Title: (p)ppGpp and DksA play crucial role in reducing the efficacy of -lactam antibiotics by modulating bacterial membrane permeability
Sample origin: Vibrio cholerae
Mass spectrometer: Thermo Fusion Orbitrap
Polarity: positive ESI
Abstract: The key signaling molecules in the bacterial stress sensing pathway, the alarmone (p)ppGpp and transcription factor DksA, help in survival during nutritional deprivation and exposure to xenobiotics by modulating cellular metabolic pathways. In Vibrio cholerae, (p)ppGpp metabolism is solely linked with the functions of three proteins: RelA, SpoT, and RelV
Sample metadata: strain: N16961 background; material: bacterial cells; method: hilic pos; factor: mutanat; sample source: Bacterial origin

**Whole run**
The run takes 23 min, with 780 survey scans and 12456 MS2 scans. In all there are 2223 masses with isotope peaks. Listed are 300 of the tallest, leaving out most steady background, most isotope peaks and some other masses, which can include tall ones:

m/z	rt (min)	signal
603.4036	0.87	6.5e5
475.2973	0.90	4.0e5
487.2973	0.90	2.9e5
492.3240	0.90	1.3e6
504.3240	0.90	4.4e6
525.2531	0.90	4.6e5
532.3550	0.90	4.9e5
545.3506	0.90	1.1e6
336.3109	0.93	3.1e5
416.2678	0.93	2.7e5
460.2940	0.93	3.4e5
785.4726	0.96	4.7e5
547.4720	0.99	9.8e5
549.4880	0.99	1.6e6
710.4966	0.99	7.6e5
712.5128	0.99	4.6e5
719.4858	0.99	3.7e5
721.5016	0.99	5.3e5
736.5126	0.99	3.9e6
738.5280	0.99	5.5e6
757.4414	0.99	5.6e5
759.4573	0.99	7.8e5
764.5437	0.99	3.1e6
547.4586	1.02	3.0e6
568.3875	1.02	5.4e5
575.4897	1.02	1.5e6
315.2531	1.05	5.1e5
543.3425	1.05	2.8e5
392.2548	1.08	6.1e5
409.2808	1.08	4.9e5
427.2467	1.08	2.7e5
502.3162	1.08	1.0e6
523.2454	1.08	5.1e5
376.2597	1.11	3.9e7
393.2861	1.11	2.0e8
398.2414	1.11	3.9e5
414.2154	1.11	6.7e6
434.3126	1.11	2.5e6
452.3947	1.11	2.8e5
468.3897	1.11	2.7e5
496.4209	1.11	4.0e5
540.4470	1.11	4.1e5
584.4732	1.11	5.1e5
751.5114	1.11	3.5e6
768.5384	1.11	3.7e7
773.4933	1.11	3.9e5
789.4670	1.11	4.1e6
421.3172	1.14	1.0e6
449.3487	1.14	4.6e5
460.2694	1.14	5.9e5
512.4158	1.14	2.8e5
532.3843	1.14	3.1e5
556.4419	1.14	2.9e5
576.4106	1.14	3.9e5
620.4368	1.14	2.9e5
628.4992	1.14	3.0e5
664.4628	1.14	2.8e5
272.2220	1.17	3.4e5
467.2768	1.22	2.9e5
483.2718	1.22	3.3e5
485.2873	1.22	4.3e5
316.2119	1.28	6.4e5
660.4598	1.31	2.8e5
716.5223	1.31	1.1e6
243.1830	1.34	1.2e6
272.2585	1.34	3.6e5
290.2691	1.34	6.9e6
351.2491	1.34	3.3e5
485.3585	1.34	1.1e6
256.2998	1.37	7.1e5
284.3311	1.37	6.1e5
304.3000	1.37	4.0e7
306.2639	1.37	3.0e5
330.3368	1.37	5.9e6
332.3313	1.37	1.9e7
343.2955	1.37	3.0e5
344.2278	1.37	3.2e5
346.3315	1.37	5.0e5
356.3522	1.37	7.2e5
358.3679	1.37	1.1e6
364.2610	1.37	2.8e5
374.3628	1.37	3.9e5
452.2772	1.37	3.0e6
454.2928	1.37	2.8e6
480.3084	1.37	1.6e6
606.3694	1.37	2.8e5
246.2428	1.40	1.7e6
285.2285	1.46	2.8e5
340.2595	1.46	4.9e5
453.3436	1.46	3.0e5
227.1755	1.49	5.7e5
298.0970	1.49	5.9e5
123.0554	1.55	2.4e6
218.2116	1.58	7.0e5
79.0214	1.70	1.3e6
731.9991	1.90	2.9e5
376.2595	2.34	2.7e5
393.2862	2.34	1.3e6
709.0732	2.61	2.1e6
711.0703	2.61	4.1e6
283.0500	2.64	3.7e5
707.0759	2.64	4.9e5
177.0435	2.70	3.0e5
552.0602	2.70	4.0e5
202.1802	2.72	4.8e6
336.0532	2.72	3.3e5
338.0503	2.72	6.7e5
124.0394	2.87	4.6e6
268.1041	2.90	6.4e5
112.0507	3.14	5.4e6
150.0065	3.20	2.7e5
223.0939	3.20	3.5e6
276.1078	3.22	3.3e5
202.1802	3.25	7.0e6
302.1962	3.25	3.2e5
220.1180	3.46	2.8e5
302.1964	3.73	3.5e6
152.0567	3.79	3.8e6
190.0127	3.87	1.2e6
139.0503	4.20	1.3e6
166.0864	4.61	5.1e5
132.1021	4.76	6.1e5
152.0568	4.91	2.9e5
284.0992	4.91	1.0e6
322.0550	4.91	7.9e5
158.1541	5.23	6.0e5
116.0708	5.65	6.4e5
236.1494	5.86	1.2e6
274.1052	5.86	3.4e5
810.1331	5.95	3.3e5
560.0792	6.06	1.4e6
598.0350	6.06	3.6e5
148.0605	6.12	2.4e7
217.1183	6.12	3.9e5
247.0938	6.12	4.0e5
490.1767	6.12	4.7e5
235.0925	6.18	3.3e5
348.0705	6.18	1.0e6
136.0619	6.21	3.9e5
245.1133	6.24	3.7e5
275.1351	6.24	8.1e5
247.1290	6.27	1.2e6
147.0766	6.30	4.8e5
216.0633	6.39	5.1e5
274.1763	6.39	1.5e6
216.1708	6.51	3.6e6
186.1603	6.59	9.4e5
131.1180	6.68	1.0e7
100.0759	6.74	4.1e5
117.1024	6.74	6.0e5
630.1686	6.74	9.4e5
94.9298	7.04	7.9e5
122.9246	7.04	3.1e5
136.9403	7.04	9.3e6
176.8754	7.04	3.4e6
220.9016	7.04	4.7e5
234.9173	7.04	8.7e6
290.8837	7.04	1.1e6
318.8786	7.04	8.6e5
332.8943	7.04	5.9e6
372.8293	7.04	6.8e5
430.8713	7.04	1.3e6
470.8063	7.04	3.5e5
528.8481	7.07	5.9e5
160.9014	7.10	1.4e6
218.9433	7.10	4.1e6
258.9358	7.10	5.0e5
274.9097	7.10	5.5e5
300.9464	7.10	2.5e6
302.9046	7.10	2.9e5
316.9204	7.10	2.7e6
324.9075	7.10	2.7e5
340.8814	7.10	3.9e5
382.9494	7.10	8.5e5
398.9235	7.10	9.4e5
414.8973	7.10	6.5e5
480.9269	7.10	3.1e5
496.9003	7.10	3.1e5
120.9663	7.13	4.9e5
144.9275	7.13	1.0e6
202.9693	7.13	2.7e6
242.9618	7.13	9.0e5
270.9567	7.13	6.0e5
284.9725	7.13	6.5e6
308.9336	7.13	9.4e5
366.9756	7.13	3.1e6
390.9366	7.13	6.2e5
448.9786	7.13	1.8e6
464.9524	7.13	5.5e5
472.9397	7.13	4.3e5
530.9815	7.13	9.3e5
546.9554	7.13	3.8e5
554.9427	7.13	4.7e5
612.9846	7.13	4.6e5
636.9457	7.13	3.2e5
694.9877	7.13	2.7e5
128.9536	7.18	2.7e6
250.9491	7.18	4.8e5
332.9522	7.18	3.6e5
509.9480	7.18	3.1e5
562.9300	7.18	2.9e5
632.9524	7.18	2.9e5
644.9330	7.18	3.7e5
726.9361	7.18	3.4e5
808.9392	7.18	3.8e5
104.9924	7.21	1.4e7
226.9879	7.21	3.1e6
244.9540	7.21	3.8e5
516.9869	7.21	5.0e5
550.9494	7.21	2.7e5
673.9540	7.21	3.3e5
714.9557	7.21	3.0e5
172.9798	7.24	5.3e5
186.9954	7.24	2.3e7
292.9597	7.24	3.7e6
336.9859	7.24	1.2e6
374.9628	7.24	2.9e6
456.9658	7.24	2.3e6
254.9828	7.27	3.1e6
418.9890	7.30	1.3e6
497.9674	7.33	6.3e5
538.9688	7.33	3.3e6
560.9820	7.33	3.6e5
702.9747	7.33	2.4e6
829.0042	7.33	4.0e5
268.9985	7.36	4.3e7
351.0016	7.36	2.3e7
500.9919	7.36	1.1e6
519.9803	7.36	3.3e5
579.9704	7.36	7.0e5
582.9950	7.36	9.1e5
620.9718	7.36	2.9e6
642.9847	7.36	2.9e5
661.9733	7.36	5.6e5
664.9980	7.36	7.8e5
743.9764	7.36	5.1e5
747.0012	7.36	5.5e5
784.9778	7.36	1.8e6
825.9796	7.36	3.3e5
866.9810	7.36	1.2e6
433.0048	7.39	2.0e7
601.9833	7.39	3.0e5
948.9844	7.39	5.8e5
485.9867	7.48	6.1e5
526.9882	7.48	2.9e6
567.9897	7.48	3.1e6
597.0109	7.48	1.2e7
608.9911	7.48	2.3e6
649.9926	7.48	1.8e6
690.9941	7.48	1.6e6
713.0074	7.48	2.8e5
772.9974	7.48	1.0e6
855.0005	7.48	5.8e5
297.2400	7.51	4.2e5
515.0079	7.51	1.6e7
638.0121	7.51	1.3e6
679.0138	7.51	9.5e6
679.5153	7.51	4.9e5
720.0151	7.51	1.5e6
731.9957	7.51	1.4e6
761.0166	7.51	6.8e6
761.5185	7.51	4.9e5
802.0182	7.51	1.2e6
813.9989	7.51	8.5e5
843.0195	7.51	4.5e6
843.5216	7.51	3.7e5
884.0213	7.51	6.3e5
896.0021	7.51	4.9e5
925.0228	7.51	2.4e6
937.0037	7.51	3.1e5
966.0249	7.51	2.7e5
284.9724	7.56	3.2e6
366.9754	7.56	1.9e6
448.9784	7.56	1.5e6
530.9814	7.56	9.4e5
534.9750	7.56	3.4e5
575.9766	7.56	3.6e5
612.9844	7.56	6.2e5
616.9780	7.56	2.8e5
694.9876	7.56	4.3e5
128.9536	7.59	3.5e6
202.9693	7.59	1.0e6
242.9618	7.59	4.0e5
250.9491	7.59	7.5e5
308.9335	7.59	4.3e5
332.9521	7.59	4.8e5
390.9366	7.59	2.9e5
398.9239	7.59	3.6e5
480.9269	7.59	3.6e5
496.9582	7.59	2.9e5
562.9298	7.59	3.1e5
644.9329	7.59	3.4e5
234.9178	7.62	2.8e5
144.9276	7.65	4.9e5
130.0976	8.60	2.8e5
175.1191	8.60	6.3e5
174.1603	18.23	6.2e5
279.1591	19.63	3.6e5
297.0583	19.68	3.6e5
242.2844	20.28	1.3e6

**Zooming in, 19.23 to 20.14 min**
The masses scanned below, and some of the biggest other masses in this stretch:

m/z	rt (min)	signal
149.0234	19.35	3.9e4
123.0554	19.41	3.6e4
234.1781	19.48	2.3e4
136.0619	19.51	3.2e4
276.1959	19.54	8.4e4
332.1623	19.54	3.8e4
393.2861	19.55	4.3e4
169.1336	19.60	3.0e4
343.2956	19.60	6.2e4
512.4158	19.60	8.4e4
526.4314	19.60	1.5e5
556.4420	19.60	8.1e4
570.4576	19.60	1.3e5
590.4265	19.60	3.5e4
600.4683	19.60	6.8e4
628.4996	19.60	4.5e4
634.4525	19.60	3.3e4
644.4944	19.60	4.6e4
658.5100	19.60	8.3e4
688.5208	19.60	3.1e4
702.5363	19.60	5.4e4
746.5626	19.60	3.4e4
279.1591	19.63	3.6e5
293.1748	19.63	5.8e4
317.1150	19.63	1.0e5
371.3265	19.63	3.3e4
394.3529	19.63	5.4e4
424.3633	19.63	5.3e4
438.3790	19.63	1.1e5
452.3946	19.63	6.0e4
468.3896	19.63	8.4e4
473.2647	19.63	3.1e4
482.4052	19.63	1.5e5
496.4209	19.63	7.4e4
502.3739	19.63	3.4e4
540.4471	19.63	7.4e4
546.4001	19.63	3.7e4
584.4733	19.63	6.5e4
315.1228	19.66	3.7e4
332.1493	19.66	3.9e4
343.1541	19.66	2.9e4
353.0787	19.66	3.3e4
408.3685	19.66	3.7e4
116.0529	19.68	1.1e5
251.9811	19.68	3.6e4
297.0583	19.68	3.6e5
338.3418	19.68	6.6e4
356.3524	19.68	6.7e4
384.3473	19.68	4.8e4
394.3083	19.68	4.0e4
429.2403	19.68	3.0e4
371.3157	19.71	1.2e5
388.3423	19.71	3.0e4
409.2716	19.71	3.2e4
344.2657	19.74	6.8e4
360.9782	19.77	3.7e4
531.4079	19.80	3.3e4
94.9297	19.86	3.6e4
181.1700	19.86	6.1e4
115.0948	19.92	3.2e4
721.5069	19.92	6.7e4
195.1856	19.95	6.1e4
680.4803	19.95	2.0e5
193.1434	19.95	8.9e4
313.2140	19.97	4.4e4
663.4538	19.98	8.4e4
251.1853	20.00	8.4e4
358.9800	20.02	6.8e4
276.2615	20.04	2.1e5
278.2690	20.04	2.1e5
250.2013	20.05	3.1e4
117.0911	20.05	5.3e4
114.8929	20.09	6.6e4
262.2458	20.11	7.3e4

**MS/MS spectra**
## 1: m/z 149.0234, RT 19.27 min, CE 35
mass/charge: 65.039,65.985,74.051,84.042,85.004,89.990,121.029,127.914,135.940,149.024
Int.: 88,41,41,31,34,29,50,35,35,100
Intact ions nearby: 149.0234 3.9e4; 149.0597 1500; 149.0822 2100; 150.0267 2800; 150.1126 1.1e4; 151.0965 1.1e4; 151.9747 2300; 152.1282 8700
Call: Composition C8H5O3+; not identified further. Possibly formed in the source. Much of the strong signal is not assigned to this ion.

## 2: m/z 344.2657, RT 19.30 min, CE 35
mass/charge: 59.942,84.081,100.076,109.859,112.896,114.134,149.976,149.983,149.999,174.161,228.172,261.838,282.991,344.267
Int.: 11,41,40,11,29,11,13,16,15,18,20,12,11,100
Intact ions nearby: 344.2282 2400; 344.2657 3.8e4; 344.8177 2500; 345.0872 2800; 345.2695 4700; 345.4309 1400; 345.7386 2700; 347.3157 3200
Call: No confident formula. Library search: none.

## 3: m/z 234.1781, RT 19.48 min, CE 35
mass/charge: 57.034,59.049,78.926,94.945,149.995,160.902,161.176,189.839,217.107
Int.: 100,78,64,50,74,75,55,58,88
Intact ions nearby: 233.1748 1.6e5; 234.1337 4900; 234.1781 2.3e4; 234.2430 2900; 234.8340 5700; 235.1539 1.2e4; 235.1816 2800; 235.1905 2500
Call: Composition C12H25O4+; not identified further. What was isolated is the M+1 isotope of that ion.

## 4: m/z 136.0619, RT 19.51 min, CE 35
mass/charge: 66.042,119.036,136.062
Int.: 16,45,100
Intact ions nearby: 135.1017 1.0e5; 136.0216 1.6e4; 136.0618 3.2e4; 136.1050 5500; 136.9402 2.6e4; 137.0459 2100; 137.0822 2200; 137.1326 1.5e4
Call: Composition C5H6N5+; not identified further. A better scan would help confirm this. Confidence 0.98.
Assigned peaks: m/z 119.036 C5H3N4+; m/z 136.062 C5H6N5+ precursor

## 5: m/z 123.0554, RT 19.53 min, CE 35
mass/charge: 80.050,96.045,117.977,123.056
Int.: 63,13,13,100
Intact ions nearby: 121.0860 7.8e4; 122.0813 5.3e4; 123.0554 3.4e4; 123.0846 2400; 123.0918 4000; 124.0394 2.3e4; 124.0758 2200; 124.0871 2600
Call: [M+H]+ of C6H6N2O; best candidate, uncertain: Nicotinamide, NC(=O)c1cccnc1. Confidence 0.55.
Chance of each structure for C6H6N2O [M+H]+: 0.55 Nicotinamide, NC(=O)c1cccnc1; 0.16 Isonicotinamide, NC(=O)c1ccncc1; 0.29 none of these
Assigned peaks: m/z 80.050 C5H6N+; m/z 96.045 C5H6NO+; m/z 123.056 C6H7N2O+ precursor

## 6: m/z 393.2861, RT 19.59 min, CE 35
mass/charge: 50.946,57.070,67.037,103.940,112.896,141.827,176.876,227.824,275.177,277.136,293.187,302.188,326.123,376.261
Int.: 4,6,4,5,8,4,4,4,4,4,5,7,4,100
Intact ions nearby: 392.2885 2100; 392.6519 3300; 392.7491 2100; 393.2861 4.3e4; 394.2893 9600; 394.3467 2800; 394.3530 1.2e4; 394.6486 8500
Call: Tentative composition C21H37N4O3+. A better scan would help confirm this. Confidence 0.77.
Assigned peaks: m/z 57.070 C4H9+; m/z 275.177 C16H23N2O2+; m/z 293.187 C16H25N2O3+; m/z 376.261 C21H34N3O3+

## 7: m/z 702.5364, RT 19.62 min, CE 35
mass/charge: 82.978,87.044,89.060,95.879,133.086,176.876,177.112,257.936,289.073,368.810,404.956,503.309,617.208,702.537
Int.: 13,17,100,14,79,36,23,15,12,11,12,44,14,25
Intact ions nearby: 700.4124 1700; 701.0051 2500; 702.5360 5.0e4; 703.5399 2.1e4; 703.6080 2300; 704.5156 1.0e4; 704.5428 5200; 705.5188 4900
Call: Likely formula C35H72O12 ([M+NH4]+, ion C35H76NO12+). Confidence 0.81. Likely class: Organooxygen compounds. A better scan would help confirm this.
Chance of each structure for C35H72O12 [M+NH4]+: 0.41 CCCCCCCCCCCCCOCCOCCOCCOCCOCCOCCOCCOCCOCCOCCOCCO; 0.03 CC(C)CCCCCCCCCCOCCOCCOCCOCCOCCOCCOCCOCCOCCOCCOCCO; 0.56 none of these
Assigned peaks: m/z 87.044 C4H7O2+; m/z 89.060 C4H9O2+; m/z 133.086 C6H13O3+; m/z 177.112 C8H17O4+; m/z 503.309 C22H47O12+; m/z 702.537 C35H76NO12+ precursor

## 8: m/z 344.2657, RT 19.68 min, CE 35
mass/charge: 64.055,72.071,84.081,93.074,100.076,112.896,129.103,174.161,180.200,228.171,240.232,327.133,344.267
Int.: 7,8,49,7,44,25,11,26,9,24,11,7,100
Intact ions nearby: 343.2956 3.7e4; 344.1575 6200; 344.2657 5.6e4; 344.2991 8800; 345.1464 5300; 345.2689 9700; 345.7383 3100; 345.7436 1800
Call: No confident formula. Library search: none.

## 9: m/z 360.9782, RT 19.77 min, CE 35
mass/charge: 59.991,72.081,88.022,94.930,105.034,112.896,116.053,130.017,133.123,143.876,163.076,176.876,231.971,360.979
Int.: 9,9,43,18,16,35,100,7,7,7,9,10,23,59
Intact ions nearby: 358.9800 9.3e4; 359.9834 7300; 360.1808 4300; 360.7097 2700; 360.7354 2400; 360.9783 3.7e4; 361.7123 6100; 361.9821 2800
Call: No confident formula. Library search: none.

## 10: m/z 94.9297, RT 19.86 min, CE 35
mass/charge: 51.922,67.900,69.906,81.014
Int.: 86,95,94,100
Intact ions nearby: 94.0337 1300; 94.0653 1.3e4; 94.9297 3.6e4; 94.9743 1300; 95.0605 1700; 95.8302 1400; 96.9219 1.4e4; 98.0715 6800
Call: Reads as inorganic or metal-containing ion. Confidence 0.65.

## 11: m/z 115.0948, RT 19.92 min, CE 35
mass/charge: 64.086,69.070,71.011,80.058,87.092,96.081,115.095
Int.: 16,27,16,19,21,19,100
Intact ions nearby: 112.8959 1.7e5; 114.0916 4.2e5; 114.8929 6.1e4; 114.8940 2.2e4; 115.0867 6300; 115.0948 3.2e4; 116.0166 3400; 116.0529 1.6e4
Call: Composition C6H12NO+; not identified further. What was isolated is the M+1 isotope of that ion. The spectrum may be mixed.

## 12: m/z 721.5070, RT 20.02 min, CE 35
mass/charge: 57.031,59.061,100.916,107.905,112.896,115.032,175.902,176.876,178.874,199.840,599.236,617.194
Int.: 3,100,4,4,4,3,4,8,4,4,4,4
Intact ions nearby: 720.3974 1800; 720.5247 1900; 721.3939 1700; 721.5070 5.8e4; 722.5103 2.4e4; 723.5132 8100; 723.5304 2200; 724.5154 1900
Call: Tentative composition C44H70N2O4P+. This ion alone may not settle the call. Confidence 0.87.
Assigned peaks: m/z 59.061 C2H7N2+

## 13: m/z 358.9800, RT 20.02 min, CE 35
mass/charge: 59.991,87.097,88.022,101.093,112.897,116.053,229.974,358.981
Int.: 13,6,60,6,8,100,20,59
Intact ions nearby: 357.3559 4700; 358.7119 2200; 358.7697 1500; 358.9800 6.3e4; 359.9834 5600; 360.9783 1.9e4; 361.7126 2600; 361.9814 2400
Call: Probably not a sample metabolite as such: aluminium adduct ion, AlC15H8O7S+. Confidence 0.62.

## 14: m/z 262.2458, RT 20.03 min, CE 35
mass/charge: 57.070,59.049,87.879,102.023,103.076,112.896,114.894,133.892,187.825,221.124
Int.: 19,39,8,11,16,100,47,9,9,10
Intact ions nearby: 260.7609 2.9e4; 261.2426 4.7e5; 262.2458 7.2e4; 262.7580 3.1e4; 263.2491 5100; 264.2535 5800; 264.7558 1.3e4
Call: Composition C15H33O3+; not identified further. What was isolated is the M+1 isotope of that ion.

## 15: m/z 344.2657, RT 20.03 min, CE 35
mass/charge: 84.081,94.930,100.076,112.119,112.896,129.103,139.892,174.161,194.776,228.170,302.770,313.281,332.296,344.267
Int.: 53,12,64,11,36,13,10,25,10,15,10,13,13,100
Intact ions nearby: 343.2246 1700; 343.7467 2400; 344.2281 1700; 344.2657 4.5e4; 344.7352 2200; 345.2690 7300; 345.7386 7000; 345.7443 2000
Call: No confident formula. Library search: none.

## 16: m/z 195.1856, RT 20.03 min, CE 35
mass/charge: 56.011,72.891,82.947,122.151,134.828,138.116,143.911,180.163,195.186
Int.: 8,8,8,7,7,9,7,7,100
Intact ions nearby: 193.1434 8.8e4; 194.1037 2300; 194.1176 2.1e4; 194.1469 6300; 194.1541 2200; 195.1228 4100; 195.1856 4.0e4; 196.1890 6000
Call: Tentative composition C12H23N2+.

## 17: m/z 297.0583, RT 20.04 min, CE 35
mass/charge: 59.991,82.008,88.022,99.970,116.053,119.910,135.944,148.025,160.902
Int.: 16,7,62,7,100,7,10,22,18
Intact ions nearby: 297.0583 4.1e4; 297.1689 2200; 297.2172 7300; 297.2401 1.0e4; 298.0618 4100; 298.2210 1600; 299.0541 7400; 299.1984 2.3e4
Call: Tentative composition C9H17N2O5S2+. Confidence 0.87.
Assigned peaks: m/z 59.991 CH2NS+; m/z 88.022 C3H6NS+; m/z 116.053 C5H10NS+

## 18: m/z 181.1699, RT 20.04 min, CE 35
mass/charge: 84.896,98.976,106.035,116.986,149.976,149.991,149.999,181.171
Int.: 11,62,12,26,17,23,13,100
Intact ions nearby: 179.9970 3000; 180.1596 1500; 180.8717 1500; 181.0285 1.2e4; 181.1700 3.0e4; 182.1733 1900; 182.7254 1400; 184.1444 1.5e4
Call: Composition C11H21N2+; not identified further. This ion alone may not settle the call. Much of the strong signal is not assigned to this ion.

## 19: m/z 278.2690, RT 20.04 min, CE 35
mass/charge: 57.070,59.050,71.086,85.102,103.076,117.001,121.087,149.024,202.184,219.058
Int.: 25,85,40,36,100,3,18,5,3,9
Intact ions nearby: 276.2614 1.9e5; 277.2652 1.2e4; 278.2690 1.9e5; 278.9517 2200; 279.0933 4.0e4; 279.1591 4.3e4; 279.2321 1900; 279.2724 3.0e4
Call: Tentatively 1-[2-(2-methoxyethoxy)ethoxy]decane, CCCCCCCCCCOCCOCCOC or a related isomer (C15H32O3, [M+NH4]+). Confidence 0.52. Likely class: Organooxygen compounds.
Assigned peaks: m/z 57.070 C4H9+; m/z 59.050 C3H7O+; m/z 71.086 C5H11+; m/z 85.102 C6H13+; m/z 103.076 C5H11O2+; m/z 121.087 C5H13O3+

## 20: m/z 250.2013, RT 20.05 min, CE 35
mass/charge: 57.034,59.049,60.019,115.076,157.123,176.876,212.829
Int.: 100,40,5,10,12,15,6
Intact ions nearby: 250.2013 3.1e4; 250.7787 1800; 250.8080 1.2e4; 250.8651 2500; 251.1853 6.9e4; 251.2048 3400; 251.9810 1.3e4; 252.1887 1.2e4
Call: Tentative composition C12H28NO4+. Confidence 0.67.
Chance of each structure for C12H24O4 [M+NH4]+: 0.31 C=CCOCC(C)OCC(C)OCC(C)O; 0.05 2-[2-(2-prop-2-enoxypropoxy)propoxy]propan-1-ol, C=CCOC(C)COC(C)COC(C)CO; 0.64 none of these
Assigned peaks: m/z 57.034 C3H5O+; m/z 59.049 C3H7O+; m/z 115.076 C6H11O2+; m/z 157.123 C9H17O2+

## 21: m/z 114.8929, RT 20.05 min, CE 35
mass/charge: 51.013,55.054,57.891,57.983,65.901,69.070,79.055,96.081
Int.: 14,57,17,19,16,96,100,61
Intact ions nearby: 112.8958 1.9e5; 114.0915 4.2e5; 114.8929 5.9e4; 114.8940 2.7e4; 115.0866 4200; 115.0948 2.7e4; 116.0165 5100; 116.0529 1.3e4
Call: No confident formula. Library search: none. The spectrum may be mixed.

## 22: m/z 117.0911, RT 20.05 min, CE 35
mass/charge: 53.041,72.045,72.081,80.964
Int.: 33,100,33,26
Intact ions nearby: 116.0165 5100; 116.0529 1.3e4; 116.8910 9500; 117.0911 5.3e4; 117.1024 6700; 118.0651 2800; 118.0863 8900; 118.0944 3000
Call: Composition C6H13O2+; not identified further. Much of the strong signal is not assigned to this ion.

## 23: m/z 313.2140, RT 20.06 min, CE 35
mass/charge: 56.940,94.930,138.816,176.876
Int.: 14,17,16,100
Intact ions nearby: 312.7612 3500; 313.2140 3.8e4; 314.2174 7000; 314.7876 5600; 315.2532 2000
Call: Composition C16H34KO3+; not identified further. This ion alone may not settle the call. Much of the strong signal is not assigned to this ion.

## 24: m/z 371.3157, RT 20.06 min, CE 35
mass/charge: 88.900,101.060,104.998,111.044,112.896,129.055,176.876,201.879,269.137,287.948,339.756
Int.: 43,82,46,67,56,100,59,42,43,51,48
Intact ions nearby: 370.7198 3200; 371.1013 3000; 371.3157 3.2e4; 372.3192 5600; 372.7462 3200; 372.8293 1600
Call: Tentative composition C22H43O4+. Much of the strong signal is not assigned to this ion.

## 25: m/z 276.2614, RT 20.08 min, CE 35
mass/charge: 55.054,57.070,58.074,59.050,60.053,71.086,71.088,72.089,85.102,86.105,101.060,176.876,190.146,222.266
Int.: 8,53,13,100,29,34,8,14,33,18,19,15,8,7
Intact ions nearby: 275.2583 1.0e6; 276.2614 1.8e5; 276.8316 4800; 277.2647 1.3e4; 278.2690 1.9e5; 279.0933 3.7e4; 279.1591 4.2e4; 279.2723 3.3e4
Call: Likely formula C16H34O3 ([M+H]+, ion C16H35O3+). What was isolated is the M+1 isotope of that ion. Confidence 0.92.

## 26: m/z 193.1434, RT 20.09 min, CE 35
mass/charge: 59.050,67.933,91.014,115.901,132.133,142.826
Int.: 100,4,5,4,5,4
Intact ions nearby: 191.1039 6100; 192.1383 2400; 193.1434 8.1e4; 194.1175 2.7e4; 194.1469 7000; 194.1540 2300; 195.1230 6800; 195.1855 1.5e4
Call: Tentative composition C9H21O4+. Confidence 0.89.
Assigned peaks: m/z 59.050 C3H7O+

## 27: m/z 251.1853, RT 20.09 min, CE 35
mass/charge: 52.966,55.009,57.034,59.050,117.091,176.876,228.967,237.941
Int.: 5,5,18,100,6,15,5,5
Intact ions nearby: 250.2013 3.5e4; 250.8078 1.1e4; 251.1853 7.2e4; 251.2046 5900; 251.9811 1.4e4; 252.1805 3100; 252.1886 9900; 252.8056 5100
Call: [M+H]+ of C12H26O5; best candidate, uncertain: Tetrapropylene glycol, CC(O)COC(C)COC(C)COC(C)CO. Confidence 0.53. Likely class: Organooxygen compounds.
Chance of each structure for C12H26O5 [M+H]+: 0.53 Tetrapropylene glycol, CC(O)COC(C)COC(C)COC(C)CO; 0.06 CC(O)COC(C)COCC(C)OCC(C)O; 0.05 1-[2-[2-(2-hydroxypropoxy)propoxy]propoxy]propan-2-ol, CC(O)COCC(C)OCC(C)OCC(C)O; 0.05 CC(O)COCC(C)OC(C)COCC(C)O; 0.05 3-[3-[3-(3-hydroxypropoxy)propoxy]propoxy]propan-1-ol, OCCCOCCCOCCCOCCCO; 0.26 none of these
Assigned peaks: m/z 57.034 C3H5O+; m/z 59.050 C3H7O+; m/z 117.091 C6H13O2+

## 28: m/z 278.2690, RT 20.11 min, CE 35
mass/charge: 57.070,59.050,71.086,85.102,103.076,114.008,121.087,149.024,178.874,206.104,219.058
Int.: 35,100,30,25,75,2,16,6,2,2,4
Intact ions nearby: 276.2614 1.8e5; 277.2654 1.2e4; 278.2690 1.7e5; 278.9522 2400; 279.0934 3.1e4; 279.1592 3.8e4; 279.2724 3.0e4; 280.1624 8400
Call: Tentatively 1-[2-(2-methoxyethoxy)ethoxy]decane, CCCCCCCCCCOCCOCCOC or a related isomer (C15H32O3, [M+NH4]+). Confidence 0.52. Likely class: Organooxygen compounds.
Assigned peaks: m/z 57.070 C4H9+; m/z 59.050 C3H7O+; m/z 71.086 C5H11+; m/z 85.102 C6H13+; m/z 103.076 C5H11O2+; m/z 121.087 C5H13O3+

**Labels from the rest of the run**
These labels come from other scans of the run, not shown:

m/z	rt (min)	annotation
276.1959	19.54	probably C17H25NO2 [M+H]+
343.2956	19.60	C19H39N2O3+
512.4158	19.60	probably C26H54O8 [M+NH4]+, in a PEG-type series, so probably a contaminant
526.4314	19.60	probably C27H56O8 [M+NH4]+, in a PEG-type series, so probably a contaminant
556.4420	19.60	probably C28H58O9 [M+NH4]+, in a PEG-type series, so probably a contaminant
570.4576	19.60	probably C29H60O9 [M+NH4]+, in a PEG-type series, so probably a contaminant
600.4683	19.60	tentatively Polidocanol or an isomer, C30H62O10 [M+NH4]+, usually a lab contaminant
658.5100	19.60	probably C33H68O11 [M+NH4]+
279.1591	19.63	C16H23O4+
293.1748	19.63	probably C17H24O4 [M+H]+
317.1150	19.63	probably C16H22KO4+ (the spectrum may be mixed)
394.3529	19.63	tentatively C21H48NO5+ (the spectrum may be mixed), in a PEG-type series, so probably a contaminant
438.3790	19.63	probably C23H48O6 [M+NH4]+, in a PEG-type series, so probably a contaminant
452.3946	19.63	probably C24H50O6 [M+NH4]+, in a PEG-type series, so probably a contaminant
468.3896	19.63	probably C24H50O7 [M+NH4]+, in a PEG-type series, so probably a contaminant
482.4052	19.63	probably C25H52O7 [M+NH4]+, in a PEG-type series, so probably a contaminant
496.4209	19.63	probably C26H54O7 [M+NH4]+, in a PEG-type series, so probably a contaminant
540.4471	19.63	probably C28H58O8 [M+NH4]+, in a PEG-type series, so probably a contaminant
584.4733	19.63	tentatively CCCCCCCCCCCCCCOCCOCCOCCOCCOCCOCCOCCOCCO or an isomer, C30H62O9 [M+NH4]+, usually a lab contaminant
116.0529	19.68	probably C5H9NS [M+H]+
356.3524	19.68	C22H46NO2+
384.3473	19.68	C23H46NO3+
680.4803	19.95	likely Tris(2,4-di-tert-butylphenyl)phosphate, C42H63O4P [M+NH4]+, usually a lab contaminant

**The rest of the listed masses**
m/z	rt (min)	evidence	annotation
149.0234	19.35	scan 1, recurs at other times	probably C8H5O3+ (the spectrum may be mixed) (perhaps background, or a peak's tail)
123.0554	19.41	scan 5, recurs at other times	tentatively Nicotinamide, C6H6N2O [M+H]+ (perhaps background, or a peak's tail)
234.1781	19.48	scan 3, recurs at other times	perhaps an isotope peak of C12H25O4+ (perhaps background, or a peak's tail)
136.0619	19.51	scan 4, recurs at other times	probably C5H6N5+ (perhaps background, or a peak's tail)
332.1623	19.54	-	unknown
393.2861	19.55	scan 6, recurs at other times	tentatively C21H37N4O3+ (perhaps background, or a peak's tail)
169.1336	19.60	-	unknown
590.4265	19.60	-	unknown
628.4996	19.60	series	probably an ethoxylated polymer, one of a series 44.026 Da apart in neutral mass
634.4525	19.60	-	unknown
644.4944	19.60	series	probably an ethoxylated polymer, one of a series 44.026 Da apart in neutral mass
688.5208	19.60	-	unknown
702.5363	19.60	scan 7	probably C35H72O12 [M+NH4]+
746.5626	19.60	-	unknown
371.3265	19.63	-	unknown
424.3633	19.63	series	probably an ethoxylated polymer, one of a series 44.026 Da apart in neutral mass
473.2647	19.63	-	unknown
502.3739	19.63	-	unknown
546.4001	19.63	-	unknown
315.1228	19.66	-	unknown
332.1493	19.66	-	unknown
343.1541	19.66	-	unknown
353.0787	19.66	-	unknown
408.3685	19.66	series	probably an ethoxylated polymer, one of a series 44.026 Da apart in neutral mass
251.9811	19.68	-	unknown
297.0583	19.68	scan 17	tentatively C9H17N2O5S2+
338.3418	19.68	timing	probably [M+H-H2O]+ of the molecule that gives 356.3524 (C22H45NO2)
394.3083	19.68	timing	probably [M+K]+ of the molecule that gives 356.3524 (C22H45NO2)
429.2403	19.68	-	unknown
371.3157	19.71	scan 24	tentatively C22H43O4+ (the spectrum may be mixed), which with 388.3423 and 409.2716 fits [M+H]+ of C22H42O4
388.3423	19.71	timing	probably [M+NH4]+ of the molecule that gives 371.3157 (tentatively C22H42O4)
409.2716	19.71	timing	probably [M+K]+ of the molecule that gives 371.3157 (tentatively C22H42O4)
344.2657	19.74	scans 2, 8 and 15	unknown
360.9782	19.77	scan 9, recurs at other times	unknown (perhaps background, or a peak's tail)
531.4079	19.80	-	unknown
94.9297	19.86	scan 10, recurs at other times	probably an inorganic or metal-containing ion (perhaps background, or a peak's tail)
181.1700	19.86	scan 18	probably C11H21N2+ (the spectrum may be mixed)
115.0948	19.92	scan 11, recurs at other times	perhaps an isotope peak of C6H12NO+ (perhaps background, or a peak's tail)
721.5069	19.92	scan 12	tentatively C44H70N2O4P+
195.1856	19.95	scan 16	tentatively C12H23N2+
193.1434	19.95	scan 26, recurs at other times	tentatively C9H21O4+ (perhaps background, or a peak's tail)
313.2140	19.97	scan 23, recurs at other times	probably C16H34KO3+ (the spectrum may be mixed) (perhaps background, or a peak's tail)
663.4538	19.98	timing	probably [M+H]+ of the molecule that gives 680.4803 (likely Tris(2,4-di-tert-butylphenyl)phosphate), usually a lab contaminant
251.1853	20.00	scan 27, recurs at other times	tentatively Tetrapropylene glycol, C12H26O5 [M+H]+, usually a lab contaminant (perhaps background, or a peak's tail)
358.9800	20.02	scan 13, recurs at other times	probably an aluminium adduct ion (perhaps background, or a peak's tail)
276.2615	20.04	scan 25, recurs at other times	perhaps an isotope peak of C16H35O3+ (perhaps background, or a peak's tail)
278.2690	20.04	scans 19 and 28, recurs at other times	tentatively 1-[2-(2-methoxyethoxy)ethoxy]decane or an isomer, C15H32O3 [M+NH4]+, usually a lab contaminant (perhaps background, or a peak's tail)
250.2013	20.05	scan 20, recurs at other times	tentatively C12H28NO4+ (perhaps background, or a peak's tail)
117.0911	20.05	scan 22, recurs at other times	probably C6H13O2+ (the spectrum may be mixed) (perhaps background, or a peak's tail)
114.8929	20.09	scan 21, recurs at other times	unknown (perhaps background, or a peak's tail)
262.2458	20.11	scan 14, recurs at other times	perhaps an isotope peak of C15H33O3+ (perhaps background, or a peak's tail)

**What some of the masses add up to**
- At 19.68 min, 3 masses probably come from one molecule, C22H45NO2: 356.3524 [M+H]+, 394.3083 [M+K]+ and 338.3418 [M+H-H2O]+.
- At 19.71 min, 3 masses probably come from one molecule, C22H42O4: 371.3157 [M+H]+, 388.3423 [M+NH4]+ and 409.2716 [M+K]+.
- At 19.95 min, 2 masses probably come from one molecule, likely Tris(2,4-di-tert-butylphenyl)phosphate (C42H63O4P), usually a lab contaminant: 680.4803 [M+NH4]+ and 663.4538 [M+H]+.